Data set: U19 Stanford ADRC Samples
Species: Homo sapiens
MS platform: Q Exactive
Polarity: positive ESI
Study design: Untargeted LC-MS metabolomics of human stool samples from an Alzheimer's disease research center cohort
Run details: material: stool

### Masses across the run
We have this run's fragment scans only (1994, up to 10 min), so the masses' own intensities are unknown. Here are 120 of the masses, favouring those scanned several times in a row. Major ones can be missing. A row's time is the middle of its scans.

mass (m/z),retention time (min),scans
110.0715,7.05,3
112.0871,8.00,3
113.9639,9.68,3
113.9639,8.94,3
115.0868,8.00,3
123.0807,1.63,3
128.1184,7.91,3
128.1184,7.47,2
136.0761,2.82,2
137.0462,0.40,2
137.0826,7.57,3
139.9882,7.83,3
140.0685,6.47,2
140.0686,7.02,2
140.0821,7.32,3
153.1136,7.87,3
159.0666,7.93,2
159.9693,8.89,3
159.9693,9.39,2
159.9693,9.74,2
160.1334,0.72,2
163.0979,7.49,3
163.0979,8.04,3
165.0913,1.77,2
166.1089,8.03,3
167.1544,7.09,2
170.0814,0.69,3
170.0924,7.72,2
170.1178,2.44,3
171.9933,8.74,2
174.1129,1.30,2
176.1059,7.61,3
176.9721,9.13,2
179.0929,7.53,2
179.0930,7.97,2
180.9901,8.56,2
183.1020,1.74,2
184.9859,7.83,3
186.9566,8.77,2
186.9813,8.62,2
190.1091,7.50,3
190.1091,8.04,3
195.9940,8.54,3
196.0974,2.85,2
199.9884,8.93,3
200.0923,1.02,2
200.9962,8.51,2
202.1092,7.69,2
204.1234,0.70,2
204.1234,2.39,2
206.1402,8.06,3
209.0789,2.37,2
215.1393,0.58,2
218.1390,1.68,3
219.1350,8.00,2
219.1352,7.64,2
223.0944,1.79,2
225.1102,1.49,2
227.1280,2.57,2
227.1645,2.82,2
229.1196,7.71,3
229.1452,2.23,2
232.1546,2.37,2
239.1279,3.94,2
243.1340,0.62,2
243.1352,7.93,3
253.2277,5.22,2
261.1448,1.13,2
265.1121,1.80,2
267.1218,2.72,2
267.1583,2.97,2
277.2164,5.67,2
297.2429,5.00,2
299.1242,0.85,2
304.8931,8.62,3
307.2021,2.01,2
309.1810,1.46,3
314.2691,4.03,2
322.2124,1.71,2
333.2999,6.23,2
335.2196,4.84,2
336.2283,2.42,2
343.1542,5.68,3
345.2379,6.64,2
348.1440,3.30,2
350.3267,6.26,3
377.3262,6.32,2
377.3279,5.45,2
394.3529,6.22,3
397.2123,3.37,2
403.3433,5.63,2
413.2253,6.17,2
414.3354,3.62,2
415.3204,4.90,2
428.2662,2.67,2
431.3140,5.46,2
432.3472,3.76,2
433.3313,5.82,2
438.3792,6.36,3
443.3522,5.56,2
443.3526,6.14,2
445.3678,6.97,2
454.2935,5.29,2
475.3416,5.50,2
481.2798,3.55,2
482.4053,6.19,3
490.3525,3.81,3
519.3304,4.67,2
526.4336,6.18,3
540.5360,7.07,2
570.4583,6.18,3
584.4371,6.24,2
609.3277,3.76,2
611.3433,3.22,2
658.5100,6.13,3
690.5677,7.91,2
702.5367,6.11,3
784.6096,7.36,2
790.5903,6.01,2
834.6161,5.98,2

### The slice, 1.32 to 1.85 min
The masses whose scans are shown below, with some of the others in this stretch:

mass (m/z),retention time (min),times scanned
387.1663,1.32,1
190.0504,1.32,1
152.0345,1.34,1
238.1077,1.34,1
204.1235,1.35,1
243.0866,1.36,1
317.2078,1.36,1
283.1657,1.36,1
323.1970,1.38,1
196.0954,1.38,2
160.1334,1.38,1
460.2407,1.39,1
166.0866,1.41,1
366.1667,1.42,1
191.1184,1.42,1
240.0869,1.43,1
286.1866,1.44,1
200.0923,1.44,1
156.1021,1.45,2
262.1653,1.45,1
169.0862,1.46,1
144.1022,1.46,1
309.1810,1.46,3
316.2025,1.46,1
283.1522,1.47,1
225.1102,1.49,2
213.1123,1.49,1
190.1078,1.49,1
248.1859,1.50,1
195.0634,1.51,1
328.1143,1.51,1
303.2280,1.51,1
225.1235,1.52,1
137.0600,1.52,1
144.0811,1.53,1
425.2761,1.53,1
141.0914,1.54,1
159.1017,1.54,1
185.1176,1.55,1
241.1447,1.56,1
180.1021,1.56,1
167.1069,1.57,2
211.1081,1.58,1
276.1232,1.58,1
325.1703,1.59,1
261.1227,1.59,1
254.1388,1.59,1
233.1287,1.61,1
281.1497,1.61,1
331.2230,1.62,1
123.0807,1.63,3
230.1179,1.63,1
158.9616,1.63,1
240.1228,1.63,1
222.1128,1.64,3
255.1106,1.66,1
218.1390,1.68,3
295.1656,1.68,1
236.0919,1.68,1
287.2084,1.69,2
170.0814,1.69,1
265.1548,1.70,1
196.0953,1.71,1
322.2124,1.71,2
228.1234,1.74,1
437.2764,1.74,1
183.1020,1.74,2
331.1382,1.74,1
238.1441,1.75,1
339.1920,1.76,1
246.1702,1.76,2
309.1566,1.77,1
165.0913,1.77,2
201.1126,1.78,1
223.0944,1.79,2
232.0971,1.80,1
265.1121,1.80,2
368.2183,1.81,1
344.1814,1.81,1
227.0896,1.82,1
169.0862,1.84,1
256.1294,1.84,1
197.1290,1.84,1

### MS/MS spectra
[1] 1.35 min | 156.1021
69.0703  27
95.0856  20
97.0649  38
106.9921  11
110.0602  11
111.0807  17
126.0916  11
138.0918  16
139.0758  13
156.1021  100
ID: Ion formula C8H14NO2+; adduct and structure open. (p = 1.00)

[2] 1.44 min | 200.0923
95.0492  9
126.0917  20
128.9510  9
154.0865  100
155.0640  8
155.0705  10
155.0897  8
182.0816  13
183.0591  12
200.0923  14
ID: Ion formula C9H14NO4+; adduct and structure open. (p = 0.98)

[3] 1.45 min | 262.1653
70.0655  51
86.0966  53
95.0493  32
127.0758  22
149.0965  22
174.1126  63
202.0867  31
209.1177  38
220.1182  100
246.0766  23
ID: Ion formula C12H24NO5+; adduct and structure open. (p = 1.00)

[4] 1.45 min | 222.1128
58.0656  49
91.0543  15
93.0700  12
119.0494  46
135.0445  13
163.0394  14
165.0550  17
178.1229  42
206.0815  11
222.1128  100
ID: Ion formula C12H16NO3+; adduct and structure open. (p = 1.00)

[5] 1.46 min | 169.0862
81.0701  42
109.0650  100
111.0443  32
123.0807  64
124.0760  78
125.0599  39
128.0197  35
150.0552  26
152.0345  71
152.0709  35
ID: C9H13O3+; most likely C9H12O3 as [M+H]+. No structure assigned. (p = 0.91)

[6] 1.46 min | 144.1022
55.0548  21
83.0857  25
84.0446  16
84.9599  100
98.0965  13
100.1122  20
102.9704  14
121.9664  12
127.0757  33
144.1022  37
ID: Precursor loses NH3 to 127.0757, CO2 to 100.1122, CH2O2 to 98.0965. Ion formula probably C7H14NO2+. (p = 0.56)

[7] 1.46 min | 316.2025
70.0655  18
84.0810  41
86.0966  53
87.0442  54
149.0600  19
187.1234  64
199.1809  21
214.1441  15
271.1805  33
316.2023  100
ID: Precursor loses CH3NO to 271.1805. By mass alone: 87.0442 C4H7O2+, 86.0966 C5H12N+, 84.0810 C5H10N+, 70.0655 C4H8N+. Commonly read as 86.0966 (leucine or isoleucine immonium), 84.0810 (lysine or pipecolate immonium), 70.0655 (proline immonium), though other structures fit. Candidate ion formulas, none certain: C18H26N3O2+, score 0.52. The first would be C18H25N3O2 as [M+H]+.

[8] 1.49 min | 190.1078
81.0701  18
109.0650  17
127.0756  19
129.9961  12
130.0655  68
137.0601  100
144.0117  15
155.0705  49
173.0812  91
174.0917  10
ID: C8H16NO4+; most likely C8H12O4 as [M+NH4]+. No structure assigned. (p = 0.91)

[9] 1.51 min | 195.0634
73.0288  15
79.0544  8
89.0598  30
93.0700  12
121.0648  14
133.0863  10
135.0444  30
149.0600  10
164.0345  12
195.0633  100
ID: Appears at about the same time as scan 8, and together they fit one molecule, C8H12O4, as [M+NH4]+ there and [M+Na]+ here. Going by this scan only: By mass alone: 121.0648 C8H9O+, 93.0700 C7H9+, 89.0598 C4H9O2+, 79.0544 C6H7+, 73.0288 C3H5O2+. Commonly read as 89.0598 (polyethylene glycol unit), though other structures fit.

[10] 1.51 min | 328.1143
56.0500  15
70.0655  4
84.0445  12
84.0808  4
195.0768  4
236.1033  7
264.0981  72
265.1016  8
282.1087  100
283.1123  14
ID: C13H18N3O7+ fits the precursor's mass; [M+H]+ of C13H17N3O7. Structure not assigned.

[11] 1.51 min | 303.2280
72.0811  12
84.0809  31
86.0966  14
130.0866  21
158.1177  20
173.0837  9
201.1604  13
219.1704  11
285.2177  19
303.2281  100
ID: C15H31N2O4+; most likely C15H30N2O4 as [M+H]+. No structure assigned. (p = 0.82). Class: Carboxylic acids and derivatives.
Structure candidates for C15H30N2O4 [M+H]+, most likely first:
- CCCCCCC(O)CC(=O)NCCCCC(N)C(=O)O (in silico): 5%
- CCCCCCC(O)CC(=O)NC(CCCCN)C(=O)O (in silico): 5%
- something else: 90%

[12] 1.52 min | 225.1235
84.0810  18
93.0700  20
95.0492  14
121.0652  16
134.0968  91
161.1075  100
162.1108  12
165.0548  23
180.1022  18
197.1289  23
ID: C11H17N2O3+; most likely C11H16N2O3 as [M+H]+. No structure assigned. (p = 0.77).
Structure candidates for C11H16N2O3 [M+H]+, most likely first:
- 2-amino-6-(2-formylpyrrol-1-yl)hexanoic acid, NC(CCCCn1cccc1C=O)C(=O)O: 20%
- O=CNC(CCCCn1cccc1)C(=O)O (in silico): 5%
- something else: 75%

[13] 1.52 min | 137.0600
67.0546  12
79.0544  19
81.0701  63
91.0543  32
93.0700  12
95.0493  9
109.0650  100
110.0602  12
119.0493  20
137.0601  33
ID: Appears at about the same time as scan 8, and together they fit one molecule, C8H12O4, as [M+NH4]+ there and [M+H-2H2O]+ here. The ion is then C8H9O2+.

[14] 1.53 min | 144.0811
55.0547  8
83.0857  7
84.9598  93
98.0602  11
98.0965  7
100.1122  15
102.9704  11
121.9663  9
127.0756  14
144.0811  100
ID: Ion formula probably C10H10N+.

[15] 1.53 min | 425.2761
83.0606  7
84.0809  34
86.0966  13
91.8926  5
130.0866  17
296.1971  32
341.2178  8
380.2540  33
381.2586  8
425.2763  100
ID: Precursor loses CH3NO to 380.2540. By mass alone: 130.0866 C6H12NO2+, 86.0966 C5H12N+, 84.0809 C5H10N+, 83.0606 C4H7N2+. Commonly read as 86.0966 (leucine or isoleucine immonium), 84.0809 (lysine or pipecolate immonium), though other structures fit. Candidate ion formulas, none certain: C21H37N4O5+, score 0.51. The first would be C21H36N4O5 as [M+H]+.

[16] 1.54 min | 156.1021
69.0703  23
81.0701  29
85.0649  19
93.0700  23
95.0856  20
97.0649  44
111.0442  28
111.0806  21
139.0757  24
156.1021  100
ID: Ion formula C8H14NO2+; adduct and structure open. (p = 0.94)

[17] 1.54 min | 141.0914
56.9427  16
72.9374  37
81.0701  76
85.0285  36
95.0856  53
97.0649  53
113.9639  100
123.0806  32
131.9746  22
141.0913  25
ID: Precursor loses H2O to 123.0806, CH2O2 to 95.0856, C4H8 to 85.0285, C2H4O2 to 81.0701. Ion formula C8H13O2+; adduct and structure open. (p = 1.00)

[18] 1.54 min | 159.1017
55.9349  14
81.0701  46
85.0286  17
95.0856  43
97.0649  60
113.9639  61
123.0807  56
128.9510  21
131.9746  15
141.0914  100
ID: C8H15O3+; most likely C8H14O3 as [M+H]+. No structure assigned. (p = 0.98)

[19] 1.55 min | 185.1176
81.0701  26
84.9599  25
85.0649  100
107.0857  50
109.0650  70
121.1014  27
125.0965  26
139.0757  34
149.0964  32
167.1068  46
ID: C10H17O3+; most likely C10H16O3 as [M+H]+. No structure assigned. (p = 0.88).
Structure candidates for C10H16O3 [M+H]+, most likely first:
- 3-isopropenyl-6-oxoheptanoic acid, C=C(C)C(CCC(C)=O)CC(=O)O: 14%
- something else: 86%

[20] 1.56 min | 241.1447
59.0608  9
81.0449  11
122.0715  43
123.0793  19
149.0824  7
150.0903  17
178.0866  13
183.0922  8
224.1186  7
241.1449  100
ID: C14H17N4+; most likely C14H16N4 as [M+H]+. No structure assigned. (p = 0.72)

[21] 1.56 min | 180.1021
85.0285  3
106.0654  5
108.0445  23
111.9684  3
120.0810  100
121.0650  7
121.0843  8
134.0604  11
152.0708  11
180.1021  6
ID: C10H14NO2+; most likely C10H13NO2 as [M+H]+. No structure assigned. (p = 0.94).
Structure candidates for C10H13NO2 [M+H]+, most likely first:
- N-[4-(2-hydroxyethyl)phenyl]acetamide, CC(=O)Nc1ccc(CCO)cc1: 6%
- Methyl l-phenylalaninate, COC(=O)C(N)Cc1ccccc1: 4%
- something else: 90%

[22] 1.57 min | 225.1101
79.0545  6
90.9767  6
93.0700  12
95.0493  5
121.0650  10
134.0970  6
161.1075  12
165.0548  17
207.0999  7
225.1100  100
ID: Precursor loses H2O to 207.0999. By mass alone: 161.1075 C10H13N2+, 134.0970 C9H12N+.

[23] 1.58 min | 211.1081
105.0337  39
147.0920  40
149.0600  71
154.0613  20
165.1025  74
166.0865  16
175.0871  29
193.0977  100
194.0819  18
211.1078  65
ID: Ion formula C10H15N2O3+; adduct and structure open. (p = 0.99)

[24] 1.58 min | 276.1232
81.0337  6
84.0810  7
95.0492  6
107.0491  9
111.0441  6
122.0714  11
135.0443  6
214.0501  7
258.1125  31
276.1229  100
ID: Precursor loses H2O to 258.1125. Ion formula probably C15H18NO4+. (p = 0.83)

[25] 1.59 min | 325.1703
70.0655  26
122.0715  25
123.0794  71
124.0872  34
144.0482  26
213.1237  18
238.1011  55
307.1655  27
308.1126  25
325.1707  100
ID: By mass alone: 124.0872 C6H10N3+, 122.0715 C6H8N3+, 70.0655 C4H8N+. Commonly read as 70.0655 (proline immonium), though other structures fit.

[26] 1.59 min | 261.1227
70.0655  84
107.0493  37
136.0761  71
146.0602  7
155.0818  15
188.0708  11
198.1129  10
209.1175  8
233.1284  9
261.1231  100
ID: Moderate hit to cyclo(tyrosyl-prolyl), O=C1C(Cc2ccc(O)cc2)N=C(O)C2CCCN12; C14H16N2O3 as [M+H]+. The formula is firmer than the structure.

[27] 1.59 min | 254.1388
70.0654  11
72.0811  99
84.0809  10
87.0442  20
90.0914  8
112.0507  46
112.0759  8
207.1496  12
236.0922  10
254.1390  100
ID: C13H20NO4+; most likely C13H19NO4 as [M+H]+. No structure assigned. (p = 0.79)

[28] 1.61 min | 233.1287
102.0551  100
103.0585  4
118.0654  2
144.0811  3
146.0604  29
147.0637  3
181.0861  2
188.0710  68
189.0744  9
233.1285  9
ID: Precursor loses C2H7N to 188.0710. Likely 2-(dimethylamino)-3-(1H-indol-3-yl)propanoic acid, CN(C)C(Cc1c[nH]c2ccccc12)C(=O)O (C13H16N2O2, [M+H]+). (p = 0.78).
Structure candidates for C13H16N2O2 [M+H]+, most likely first:
- 2-(dimethylamino)-3-(1H-indol-3-yl)propanoic acid, CN(C)C(Cc1c[nH]c2ccccc12)C(=O)O: 78%
- something else: 22%

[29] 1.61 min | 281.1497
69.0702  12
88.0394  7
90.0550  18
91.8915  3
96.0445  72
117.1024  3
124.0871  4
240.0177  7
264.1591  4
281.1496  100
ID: Ion formula probably C14H21N2O4+. (p = 0.60)

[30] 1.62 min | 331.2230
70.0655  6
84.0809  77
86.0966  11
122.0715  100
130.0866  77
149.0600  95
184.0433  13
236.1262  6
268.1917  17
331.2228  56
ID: Ion formula probably C16H31N2O5+. This spectrum alone may not be enough to confirm it. (p = 0.72).
Structure candidates for C16H30N2O5 [M+H]+, most likely first:
- NC(CCCCNC(=O)CCCCCCCCC(=O)O)C(=O)O (in silico): 7%
- NCCCCC(NC(=O)CCCCCCCCC(=O)O)C(=O)O (in silico): 5%
- something else: 88%

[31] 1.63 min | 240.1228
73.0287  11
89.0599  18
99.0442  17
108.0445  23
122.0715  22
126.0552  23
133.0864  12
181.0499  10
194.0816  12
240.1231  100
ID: Precursor loses C2H6O to 194.0816, C3H9N to 181.0499. Ion formula probably C12H18NO4+. (p = 0.87)

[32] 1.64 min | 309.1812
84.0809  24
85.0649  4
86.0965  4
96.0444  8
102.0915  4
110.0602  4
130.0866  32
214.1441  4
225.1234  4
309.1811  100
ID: Ion formula probably C16H25N2O4+. (p = 0.64)

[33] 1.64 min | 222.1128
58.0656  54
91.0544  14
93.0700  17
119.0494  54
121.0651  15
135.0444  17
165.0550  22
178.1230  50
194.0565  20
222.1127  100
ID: Ion formula C12H16NO3+; adduct and structure open. (p = 1.00)

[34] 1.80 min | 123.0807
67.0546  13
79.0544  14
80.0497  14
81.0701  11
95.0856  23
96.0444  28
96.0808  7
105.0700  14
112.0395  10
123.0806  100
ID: Precursor loses H2O to 105.0700, CO to 95.0856, C2H2O to 81.0701. Ion formula C8H11O+; adduct and structure open.

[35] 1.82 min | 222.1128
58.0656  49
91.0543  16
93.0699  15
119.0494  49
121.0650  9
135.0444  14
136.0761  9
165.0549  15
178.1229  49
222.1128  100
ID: Ion formula C12H16NO3+; adduct and structure open. (p = 1.00)

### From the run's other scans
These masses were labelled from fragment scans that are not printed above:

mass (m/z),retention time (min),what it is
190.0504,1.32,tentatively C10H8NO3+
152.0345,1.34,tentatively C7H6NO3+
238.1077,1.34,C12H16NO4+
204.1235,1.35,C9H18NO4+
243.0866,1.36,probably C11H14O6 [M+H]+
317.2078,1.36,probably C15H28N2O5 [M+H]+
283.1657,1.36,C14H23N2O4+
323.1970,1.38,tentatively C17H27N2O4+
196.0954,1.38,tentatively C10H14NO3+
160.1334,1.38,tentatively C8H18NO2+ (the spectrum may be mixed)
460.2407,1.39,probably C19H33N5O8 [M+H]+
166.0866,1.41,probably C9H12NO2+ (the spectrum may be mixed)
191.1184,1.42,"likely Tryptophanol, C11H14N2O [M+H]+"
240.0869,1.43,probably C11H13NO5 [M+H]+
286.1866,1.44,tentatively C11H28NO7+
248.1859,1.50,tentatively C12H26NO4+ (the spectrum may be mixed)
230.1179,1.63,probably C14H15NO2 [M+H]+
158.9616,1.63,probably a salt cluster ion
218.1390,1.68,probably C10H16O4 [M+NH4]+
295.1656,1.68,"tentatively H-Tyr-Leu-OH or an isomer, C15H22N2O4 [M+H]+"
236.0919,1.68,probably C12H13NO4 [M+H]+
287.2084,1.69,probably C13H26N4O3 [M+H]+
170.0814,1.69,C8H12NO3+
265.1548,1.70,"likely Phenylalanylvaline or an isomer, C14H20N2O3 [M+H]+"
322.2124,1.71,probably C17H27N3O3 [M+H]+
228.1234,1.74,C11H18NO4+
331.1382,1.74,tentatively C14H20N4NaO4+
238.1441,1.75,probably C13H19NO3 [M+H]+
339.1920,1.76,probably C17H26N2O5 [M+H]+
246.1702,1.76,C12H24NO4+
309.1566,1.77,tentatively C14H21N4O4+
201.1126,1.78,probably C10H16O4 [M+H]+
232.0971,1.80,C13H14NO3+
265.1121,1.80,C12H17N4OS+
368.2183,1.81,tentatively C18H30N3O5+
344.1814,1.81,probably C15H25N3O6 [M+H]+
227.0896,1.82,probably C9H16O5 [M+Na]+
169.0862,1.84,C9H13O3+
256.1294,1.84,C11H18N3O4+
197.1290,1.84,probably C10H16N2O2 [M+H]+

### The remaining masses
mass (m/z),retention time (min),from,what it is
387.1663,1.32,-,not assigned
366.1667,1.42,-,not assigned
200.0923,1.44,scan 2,C9H14NO4+
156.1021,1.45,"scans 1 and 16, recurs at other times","C8H14NO2+ (perhaps background, or a peak's tail)"
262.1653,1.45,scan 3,C12H24NO5+
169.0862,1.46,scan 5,probably C9H12O3 [M+H]+
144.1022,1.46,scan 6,tentatively C7H14NO2+
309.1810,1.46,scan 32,tentatively C16H25N2O4+
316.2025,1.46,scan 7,not assigned
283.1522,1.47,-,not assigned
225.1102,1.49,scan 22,not assigned
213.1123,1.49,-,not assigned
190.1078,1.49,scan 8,probably C8H12O4 [M+NH4]+
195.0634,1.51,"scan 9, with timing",probably [M+Na]+ of the molecule that gives 190.1078 (C8H12O4)
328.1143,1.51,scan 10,probably C13H17N3O7 [M+H]+
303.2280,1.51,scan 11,probably C15H30N2O4 [M+H]+
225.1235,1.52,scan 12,probably C11H16N2O3 [M+H]+
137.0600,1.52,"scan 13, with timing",probably [M+H-2H2O]+ of the molecule that gives 190.1078 (C8H12O4)
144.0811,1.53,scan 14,tentatively C10H10N+
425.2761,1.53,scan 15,not assigned
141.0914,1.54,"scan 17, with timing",probably [M+H-H2O]+ of the molecule that gives 159.1017 (C8H14O3)
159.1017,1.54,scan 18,probably C8H14O3 [M+H]+
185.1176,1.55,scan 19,probably C10H16O3 [M+H]+
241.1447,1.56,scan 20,probably C14H16N4 [M+H]+
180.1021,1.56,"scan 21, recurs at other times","probably C10H13NO2 [M+H]+ (perhaps background, or a peak's tail)"
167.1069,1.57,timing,probably [M+H-H2O]+ of the molecule that gives 185.1176 (C10H16O3)
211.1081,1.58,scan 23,C10H15N2O3+
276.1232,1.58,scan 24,tentatively C15H18NO4+
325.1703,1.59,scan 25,not assigned
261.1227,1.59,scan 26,"tentatively cyclo(tyrosyl-prolyl) or an isomer, C14H16N2O3 [M+H]+"
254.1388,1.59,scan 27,probably C13H19NO4 [M+H]+
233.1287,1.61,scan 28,"likely 2-(dimethylamino)-3-(1H-indol-3-yl)propanoic acid, C13H16N2O2 [M+H]+"
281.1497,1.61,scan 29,tentatively C14H21N2O4+
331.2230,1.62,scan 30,tentatively C16H31N2O5+
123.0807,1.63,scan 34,probably C8H11O+
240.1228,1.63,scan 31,tentatively C12H18NO4+
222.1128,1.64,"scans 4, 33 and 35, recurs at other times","C12H16NO3+ (perhaps background, or a peak's tail)"
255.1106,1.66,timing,probably [M+Na]+ of the molecule that gives 233.1287 (C13H16N2O2)
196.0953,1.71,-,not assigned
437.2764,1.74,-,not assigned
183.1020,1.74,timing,probably [M+H-H2O]+ of the molecule that gives 201.1126 (C10H16O4)
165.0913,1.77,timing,probably [M+H-2H2O]+ of the molecule that gives 201.1126 (C10H16O4)
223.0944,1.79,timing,probably [M+Na]+ of the molecule that gives 201.1126 (C10H16O4)

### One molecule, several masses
- At 1.49 min, 3 masses probably come from one molecule, C8H12O4: 190.1078 [M+NH4]+, 195.0634 [M+Na]+ and 137.0600 [M+H-2H2O]+.
- At 1.54 min, 2 masses probably come from one molecule, C8H14O3: 159.1017 [M+H]+ and 141.0914 [M+H-H2O]+.
- At 1.55 min, 2 masses probably come from one molecule, C10H16O3: 185.1176 [M+H]+ and 167.1069 [M+H-H2O]+.
- At 1.61 min, 2 masses probably come from one molecule, likely 2-(dimethylamino)-3-(1H-indol-3-yl)propanoic acid (C13H16N2O2): 233.1287 [M+H]+ and 255.1106 [M+Na]+.
- At 1.78 min, 4 masses probably come from one molecule, C10H16O4: 201.1126 [M+H]+, 223.0944 [M+Na]+, 183.1020 [M+H-H2O]+ and 165.0913 [M+H-2H2O]+.